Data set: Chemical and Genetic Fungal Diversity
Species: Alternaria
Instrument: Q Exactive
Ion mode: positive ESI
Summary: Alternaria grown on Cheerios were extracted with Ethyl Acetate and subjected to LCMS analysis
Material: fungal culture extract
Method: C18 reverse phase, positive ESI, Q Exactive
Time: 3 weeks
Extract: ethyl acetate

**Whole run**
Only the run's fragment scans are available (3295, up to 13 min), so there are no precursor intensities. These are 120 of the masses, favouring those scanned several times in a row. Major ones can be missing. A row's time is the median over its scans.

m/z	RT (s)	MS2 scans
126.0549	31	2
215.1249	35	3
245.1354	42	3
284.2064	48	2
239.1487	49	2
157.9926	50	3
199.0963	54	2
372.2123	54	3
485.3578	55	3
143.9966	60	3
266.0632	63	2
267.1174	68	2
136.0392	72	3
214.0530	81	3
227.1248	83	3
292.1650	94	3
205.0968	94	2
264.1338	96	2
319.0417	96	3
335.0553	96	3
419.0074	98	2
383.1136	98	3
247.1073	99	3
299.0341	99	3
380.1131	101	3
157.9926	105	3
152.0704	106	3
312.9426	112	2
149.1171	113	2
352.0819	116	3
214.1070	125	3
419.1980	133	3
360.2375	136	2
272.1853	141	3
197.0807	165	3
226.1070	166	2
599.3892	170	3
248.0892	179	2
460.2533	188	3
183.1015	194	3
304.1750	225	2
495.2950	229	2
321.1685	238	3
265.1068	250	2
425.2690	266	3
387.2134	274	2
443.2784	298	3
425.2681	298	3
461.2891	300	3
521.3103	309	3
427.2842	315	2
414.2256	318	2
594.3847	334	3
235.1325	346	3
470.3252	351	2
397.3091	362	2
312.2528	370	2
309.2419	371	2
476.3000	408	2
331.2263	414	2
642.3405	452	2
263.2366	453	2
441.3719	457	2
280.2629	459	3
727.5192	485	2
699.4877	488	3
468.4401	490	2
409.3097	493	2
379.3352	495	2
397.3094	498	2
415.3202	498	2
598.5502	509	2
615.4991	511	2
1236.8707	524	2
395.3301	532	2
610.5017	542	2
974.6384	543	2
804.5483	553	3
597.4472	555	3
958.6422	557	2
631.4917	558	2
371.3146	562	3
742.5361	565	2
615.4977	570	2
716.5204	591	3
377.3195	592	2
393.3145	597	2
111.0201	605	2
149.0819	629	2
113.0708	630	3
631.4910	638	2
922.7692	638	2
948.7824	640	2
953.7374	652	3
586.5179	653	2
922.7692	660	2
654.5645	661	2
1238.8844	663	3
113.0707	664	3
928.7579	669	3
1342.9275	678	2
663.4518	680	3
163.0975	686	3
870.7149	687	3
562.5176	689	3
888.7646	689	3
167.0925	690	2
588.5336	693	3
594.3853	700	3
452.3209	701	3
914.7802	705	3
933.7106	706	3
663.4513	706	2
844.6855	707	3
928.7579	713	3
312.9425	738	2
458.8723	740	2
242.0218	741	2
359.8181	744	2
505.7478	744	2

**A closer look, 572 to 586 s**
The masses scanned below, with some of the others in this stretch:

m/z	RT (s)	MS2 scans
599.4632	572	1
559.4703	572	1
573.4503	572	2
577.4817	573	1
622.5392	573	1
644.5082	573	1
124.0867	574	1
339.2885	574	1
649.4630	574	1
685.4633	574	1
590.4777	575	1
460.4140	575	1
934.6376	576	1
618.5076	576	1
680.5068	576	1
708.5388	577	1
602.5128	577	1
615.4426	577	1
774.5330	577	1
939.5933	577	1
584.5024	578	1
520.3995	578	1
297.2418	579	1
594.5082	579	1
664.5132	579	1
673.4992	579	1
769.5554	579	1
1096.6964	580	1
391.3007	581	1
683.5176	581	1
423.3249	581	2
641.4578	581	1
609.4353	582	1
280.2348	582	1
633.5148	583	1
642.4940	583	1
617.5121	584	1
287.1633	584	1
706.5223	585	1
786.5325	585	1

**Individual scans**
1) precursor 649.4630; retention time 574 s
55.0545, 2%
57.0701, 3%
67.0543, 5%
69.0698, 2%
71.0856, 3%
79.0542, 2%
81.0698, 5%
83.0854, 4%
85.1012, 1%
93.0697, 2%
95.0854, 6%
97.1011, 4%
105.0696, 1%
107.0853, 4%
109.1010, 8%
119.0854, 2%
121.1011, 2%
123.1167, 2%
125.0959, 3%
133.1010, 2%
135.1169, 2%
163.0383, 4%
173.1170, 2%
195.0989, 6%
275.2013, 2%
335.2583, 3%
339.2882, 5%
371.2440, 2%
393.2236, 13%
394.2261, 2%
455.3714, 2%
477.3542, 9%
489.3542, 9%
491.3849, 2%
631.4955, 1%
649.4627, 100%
C36H66NaO8+; most likely C36H66O8 as [M+Na]+. No structure assigned. (p = 0.92)

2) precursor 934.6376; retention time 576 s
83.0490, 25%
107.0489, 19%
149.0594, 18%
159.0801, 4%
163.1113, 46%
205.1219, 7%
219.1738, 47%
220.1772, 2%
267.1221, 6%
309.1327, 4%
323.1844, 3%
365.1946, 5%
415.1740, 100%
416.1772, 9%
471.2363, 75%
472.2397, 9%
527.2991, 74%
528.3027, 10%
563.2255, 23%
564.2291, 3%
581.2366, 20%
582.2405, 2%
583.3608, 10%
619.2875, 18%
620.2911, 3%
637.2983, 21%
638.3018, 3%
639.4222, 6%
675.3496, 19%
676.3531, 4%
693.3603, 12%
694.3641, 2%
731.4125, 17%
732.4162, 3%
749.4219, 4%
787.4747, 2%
Fragment formulas: 527.2991 C31H43O7+, 471.2363 C27H35O7+, 415.1740 C23H27O7+, 219.1738 C15H23O+, 163.1113 C11H15O+, 83.0490 C5H7O+. [M+NH4]+ of C56H84O10, probably CC(C)(C)c1cc(CCC(=O)OCC(CO)(COC(=O)CCc2cc(C(C)(C)C)c(O)c(C(C)(C)C)c2)COC(=O)CCc2cc(C(C)(C)C)c(O)c(C(C)(C)C)c2)cc(C(C)(C)C)c1O. (p = 0.75).
Possible structures for C56H84O10 [M+NH4]+ (probability):
  CC(C)(C)c1cc(CCC(=O)OCC(CO)(COC(=O)CCc2cc(C(C)(C)C)c(O)c(C(C)(C)C)c2)COC(=O)CCc2cc(C(C)(C)C)c(O)c(C(C)(C)C)c2)cc(C(C)(C)C)c1O (75%)
  not listed (25%)

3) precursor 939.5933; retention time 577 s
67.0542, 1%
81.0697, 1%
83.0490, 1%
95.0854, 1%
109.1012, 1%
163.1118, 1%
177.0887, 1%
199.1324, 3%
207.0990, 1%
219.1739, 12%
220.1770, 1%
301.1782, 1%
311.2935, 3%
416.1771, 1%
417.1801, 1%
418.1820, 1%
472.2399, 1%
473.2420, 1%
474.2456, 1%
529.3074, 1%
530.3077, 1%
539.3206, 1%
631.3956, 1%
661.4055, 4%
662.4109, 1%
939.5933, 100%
Comes out with scan 2, and the two masses fit one molecule, C56H84O10, as [M+NH4]+ there and [M+Na]+ here. Tentatively CC(C)(C)c1cc(CCC(=O)OCC(CO)(COC(=O)CCc2cc(C(C)(C)C)c(O)c(C(C)(C)C)c2)COC(=O)CCc2cc(C(C)(C)C)c(O)c(C(C)(C)C)c2)cc(C(C)(C)C)c1O (C56H84O10, [M+Na]+). (p = 0.57).
Possible structures for C56H84O10 [M+Na]+ (probability):
  CC(C)(C)c1cc(CCC(=O)OCC(CO)(COC(=O)CCc2cc(C(C)(C)C)c(O)c(C(C)(C)C)c2)COC(=O)CCc2cc(C(C)(C)C)c(O)c(C(C)(C)C)c2)cc(C(C)(C)C)c1O (57%)
  not listed (43%)

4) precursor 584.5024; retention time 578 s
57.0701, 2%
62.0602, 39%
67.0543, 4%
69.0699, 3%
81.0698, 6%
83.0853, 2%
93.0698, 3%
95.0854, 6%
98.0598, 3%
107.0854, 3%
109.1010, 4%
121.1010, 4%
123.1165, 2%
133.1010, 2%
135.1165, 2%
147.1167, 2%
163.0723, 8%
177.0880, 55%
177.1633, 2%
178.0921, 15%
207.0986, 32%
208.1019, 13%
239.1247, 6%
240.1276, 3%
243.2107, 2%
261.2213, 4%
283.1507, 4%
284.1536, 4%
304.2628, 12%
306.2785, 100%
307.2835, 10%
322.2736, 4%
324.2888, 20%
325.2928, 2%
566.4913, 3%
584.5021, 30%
Fragment formulas: 324.2888 C20H38NO2+, 306.2785 C20H36NO+, 304.2628 C20H34NO+, 95.0854 C7H11+, 81.0698 C6H9+, 62.0602 C2H8NO+. Best ion formula, uncertain: C38H66NO3+. (p = 0.71).
Possible structures for C38H65NO3 [M+H]+ (probability):
  CCC=CCC=CCC=CCCCCCCCC(=O)OCCNC(=O)CCCCCCCC=CCC=CCCCCC (in silico) (10%)
  CCC=CCC=CCC=CCCCCCCCC(=O)N(CCO)C(=O)CCCCCCCC=CCC=CCCCCC (in silico) (5%)
  not listed (85%)

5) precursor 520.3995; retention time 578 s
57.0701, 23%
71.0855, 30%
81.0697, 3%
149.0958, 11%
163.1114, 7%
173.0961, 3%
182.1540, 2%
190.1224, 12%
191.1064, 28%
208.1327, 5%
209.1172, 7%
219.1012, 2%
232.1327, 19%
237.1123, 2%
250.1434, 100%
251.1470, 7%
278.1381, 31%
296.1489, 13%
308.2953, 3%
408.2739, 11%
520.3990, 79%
Peaks explained: 278.1381 C15H20NO4+, 250.1434 C14H20NO3+, 71.0855 C5H11+. Best ion formula, uncertain: C31H54NO5+. (p = 0.53)

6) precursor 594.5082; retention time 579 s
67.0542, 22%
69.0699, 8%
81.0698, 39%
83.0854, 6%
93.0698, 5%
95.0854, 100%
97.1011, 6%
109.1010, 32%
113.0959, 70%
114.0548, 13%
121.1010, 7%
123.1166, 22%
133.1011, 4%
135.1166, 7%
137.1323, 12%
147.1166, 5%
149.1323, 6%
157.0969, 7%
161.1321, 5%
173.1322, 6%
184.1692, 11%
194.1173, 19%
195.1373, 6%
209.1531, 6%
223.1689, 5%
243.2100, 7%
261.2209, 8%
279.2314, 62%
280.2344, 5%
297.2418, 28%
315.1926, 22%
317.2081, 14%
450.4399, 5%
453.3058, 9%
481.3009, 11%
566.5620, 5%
Fragment formulas: 279.2314 C18H31O2+, 113.0959 C7H13O+, 95.0854 C7H11+, 81.0698 C6H9+. A weak lead: FA 36:4;O3, C36H64O5, [M+NH4]+. (p = 0.52)

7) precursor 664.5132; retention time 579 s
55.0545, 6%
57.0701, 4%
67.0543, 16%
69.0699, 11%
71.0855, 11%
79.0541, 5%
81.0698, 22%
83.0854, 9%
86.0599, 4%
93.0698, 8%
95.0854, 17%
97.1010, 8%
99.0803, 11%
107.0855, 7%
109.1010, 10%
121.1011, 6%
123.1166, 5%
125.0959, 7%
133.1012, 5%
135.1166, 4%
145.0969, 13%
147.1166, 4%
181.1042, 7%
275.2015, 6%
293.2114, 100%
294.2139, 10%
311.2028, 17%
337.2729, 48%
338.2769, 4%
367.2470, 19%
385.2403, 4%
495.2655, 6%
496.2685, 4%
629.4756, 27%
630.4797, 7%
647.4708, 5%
C39H70NO7+; most likely C39H66O7 as [M+NH4]+. No structure assigned. A better scan would help confirm this. (p = 0.75)

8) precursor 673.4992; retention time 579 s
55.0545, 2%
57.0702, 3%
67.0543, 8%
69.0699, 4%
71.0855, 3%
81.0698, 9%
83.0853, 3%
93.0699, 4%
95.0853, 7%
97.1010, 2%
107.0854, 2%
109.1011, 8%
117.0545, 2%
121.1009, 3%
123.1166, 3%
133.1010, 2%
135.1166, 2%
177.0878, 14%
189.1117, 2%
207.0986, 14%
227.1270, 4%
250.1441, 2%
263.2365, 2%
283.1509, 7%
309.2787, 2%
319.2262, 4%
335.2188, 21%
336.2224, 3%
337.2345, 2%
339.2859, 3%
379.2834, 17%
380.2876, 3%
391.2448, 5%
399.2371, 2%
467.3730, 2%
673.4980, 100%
Best ion formula, uncertain: C39H70NaO7+.

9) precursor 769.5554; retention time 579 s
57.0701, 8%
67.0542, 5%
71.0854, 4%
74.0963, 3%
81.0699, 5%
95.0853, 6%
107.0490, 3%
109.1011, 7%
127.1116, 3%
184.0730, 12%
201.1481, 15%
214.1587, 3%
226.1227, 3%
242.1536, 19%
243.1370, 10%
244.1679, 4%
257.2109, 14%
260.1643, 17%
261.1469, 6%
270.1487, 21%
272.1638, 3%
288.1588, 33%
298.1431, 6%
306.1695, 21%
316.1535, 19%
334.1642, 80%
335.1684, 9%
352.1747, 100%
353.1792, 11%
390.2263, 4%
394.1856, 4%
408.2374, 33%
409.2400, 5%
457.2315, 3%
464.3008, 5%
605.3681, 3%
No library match. No confident formula. Small ions: 109.1011 C8H13+, 95.0853 C7H11+, 57.0701 C4H9+.

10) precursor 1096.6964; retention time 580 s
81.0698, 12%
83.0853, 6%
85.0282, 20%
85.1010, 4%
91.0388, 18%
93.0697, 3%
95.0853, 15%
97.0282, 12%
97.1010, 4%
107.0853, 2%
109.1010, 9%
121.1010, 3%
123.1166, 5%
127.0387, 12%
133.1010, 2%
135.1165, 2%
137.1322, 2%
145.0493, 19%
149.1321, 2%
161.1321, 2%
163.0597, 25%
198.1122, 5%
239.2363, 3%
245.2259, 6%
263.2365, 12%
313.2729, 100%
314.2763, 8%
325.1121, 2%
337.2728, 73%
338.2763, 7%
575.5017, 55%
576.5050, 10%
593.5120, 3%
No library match. No confident formula. Small ions: 163.0597 C6H11O5+, 145.0493 C6H9O4+, 95.0853 C7H11+, 91.0388 C3H7O3+, 85.0282 C4H5O2+.

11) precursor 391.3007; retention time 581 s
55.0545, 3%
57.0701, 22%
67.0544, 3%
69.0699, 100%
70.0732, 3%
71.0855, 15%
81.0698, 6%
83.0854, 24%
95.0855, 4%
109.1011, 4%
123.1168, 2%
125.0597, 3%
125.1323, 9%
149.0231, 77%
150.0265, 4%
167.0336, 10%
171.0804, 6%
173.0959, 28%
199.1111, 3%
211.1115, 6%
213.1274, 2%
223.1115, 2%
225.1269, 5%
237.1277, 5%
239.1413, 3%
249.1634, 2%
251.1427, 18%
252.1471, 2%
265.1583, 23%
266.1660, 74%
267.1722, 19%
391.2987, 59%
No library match. No confident formula. Small ions: 125.1323 C9H17+, 83.0854 C6H11+, 71.0855 C5H11+, 69.0699 C5H9+, 57.0701 C4H9+.

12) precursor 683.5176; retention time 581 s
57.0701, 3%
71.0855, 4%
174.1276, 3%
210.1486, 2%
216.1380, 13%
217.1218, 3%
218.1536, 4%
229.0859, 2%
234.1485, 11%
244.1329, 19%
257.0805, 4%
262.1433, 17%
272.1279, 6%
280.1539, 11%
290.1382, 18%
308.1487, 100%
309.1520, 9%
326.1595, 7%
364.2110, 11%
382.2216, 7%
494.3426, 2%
Best ion formula, uncertain: C38H71N2O8+. (p = 0.58)

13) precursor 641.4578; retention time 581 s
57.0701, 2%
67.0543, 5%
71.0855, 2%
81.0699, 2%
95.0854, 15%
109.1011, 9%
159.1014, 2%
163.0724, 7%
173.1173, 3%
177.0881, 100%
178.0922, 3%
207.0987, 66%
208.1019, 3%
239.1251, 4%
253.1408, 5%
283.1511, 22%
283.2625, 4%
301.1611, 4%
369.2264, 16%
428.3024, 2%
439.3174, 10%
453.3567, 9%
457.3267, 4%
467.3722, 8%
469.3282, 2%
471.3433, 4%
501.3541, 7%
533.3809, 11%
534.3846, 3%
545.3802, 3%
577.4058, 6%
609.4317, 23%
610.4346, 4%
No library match. No confident formula. Mass differences fit CH4O to 609.4317. Small ions: 109.1011 C8H13+, 95.0854 C7H11+.

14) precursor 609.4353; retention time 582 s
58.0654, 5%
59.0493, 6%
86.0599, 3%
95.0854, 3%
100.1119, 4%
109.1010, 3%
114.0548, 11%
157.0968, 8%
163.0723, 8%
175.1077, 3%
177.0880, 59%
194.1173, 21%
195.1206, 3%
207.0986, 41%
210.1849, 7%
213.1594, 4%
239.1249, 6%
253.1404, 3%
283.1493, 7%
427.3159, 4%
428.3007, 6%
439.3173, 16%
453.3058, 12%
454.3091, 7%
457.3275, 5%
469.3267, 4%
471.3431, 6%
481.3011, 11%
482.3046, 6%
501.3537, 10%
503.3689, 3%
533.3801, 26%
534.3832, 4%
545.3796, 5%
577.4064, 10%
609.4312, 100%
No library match. No confident formula. Small ions: 157.0968 C7H13N2O2+, 114.0548 C5H8NO2+, 100.1119 C6H14N+, 59.0493 C3H7O+, 58.0654 C3H8N+.

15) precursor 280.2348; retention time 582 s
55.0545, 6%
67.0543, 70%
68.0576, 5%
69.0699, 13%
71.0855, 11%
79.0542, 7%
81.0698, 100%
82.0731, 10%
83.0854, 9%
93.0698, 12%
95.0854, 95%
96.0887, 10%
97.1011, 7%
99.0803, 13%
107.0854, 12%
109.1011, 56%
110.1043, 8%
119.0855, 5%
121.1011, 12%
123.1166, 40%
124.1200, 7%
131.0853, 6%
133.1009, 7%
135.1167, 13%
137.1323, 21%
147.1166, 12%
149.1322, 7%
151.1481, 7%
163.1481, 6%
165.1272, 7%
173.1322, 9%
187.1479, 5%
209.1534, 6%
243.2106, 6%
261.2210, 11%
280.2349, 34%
Ion formula C18H31O2+; adduct and structure open. (p = 0.97) Likely class: Fatty Acyls. What was isolated is the M+1 isotope of that ion.

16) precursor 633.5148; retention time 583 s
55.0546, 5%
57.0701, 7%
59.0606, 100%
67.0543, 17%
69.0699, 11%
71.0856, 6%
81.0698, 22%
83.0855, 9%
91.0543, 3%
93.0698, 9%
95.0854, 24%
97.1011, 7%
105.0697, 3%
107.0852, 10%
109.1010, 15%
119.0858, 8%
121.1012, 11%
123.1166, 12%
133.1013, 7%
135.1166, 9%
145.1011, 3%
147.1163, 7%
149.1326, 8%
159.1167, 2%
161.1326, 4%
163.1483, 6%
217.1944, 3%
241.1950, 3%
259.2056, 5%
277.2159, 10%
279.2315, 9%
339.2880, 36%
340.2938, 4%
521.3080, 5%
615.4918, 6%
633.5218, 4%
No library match. Candidate ion formulas, none certain: C33H69N4O7+ 0.16. Small ions: 109.1010 C8H13+, 95.0854 C7H11+, 81.0698 C6H9+, 67.0543 C5H7+, 59.0606 C2H7N2+.

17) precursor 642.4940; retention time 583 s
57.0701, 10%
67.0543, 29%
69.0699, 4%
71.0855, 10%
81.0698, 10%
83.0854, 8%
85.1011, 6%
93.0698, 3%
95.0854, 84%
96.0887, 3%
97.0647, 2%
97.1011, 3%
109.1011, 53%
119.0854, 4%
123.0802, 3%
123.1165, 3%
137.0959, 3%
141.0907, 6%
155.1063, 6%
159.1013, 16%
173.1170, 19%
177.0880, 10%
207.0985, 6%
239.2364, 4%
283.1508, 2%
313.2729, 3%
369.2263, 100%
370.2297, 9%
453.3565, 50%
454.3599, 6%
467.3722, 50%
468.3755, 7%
C36H68NO8+; most likely C36H64O8 as [M+NH4]+. No structure assigned. (p = 0.82) Likely class: Glycerolipids.

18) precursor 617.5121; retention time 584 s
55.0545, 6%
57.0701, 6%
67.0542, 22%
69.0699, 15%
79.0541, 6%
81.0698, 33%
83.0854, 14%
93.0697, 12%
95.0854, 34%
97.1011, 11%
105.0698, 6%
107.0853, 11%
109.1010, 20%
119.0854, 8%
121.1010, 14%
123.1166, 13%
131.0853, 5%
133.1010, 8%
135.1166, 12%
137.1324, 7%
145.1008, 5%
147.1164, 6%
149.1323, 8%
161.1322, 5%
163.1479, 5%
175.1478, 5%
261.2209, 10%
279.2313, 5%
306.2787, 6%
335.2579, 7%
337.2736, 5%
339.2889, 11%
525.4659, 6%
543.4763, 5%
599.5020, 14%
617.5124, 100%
Best ion formula, uncertain: C39H69O5+. (p = 0.70)

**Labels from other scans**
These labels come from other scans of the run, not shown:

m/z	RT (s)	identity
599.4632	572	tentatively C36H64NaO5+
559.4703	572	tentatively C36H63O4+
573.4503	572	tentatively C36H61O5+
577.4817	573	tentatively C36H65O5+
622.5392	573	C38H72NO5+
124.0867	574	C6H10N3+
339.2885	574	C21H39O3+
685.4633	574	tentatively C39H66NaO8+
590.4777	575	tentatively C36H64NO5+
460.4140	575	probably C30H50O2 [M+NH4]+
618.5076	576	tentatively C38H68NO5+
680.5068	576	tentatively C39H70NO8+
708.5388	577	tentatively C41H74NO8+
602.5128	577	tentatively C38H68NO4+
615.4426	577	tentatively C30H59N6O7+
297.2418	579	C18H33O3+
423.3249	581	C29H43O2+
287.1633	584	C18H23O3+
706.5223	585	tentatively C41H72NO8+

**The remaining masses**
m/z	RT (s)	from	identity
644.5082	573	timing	probably [M+NH4]+ of the molecule that gives 649.4630 (C36H66O8)
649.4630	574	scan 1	probably C36H66O8 [M+Na]+
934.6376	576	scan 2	likely CC(C)(C)c1cc(CCC(=O)OCC(CO)(COC(=O)CCc2cc(C(C)(C)C)c(O)c(C(C)(C)C)c2)COC(=O)CCc2cc(C(C)(C)C)c(O)c(C(C)(C)C)c2)cc(C(C)(C)C)c1O, C56H84O10 [M+NH4]+, usually a lab contaminant
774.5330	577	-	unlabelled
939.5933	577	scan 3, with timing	probably [M+Na]+ of the molecule that gives 934.6376 (C56H84O10), usually a lab contaminant
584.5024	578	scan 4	tentatively C38H66NO3+
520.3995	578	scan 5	tentatively C31H54NO5+
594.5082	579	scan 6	tentatively FA 36:4;O3, C36H64O5 [M+NH4]+
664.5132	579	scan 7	probably C39H66O7 [M+NH4]+
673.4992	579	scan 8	tentatively C39H70NaO7+
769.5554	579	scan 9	unlabelled
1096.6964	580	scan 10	unlabelled
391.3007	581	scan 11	unlabelled
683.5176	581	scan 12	tentatively C38H71N2O8+
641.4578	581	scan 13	unlabelled
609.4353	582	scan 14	unlabelled
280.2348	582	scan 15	perhaps an isotope peak of C18H31O2+
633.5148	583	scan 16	unlabelled
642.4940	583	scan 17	probably C36H64O8 [M+NH4]+
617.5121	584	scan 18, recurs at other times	tentatively C39H69O5+ (perhaps background, or a peak's tail)
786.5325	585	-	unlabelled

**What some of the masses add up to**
- At 574 s, 2 masses probably come from one molecule, C36H66O8: 649.4630 [M+Na]+ and 644.5082 [M+NH4]+.
- At 576 s, 2 masses probably come from one molecule, likely CC(C)(C)c1cc(CCC(=O)OCC(CO)(COC(=O)CCc2cc(C(C)(C)C)c(O)c(C(C)(C)C)c2)COC(=O)CCc2cc(C(C)(C)C)c(O)c(C(C)(C)C)c2)cc(C(C)(C)C)c1O (C56H84O10), usually a lab contaminant: 934.6376 [M+NH4]+ and 939.5933 [M+Na]+.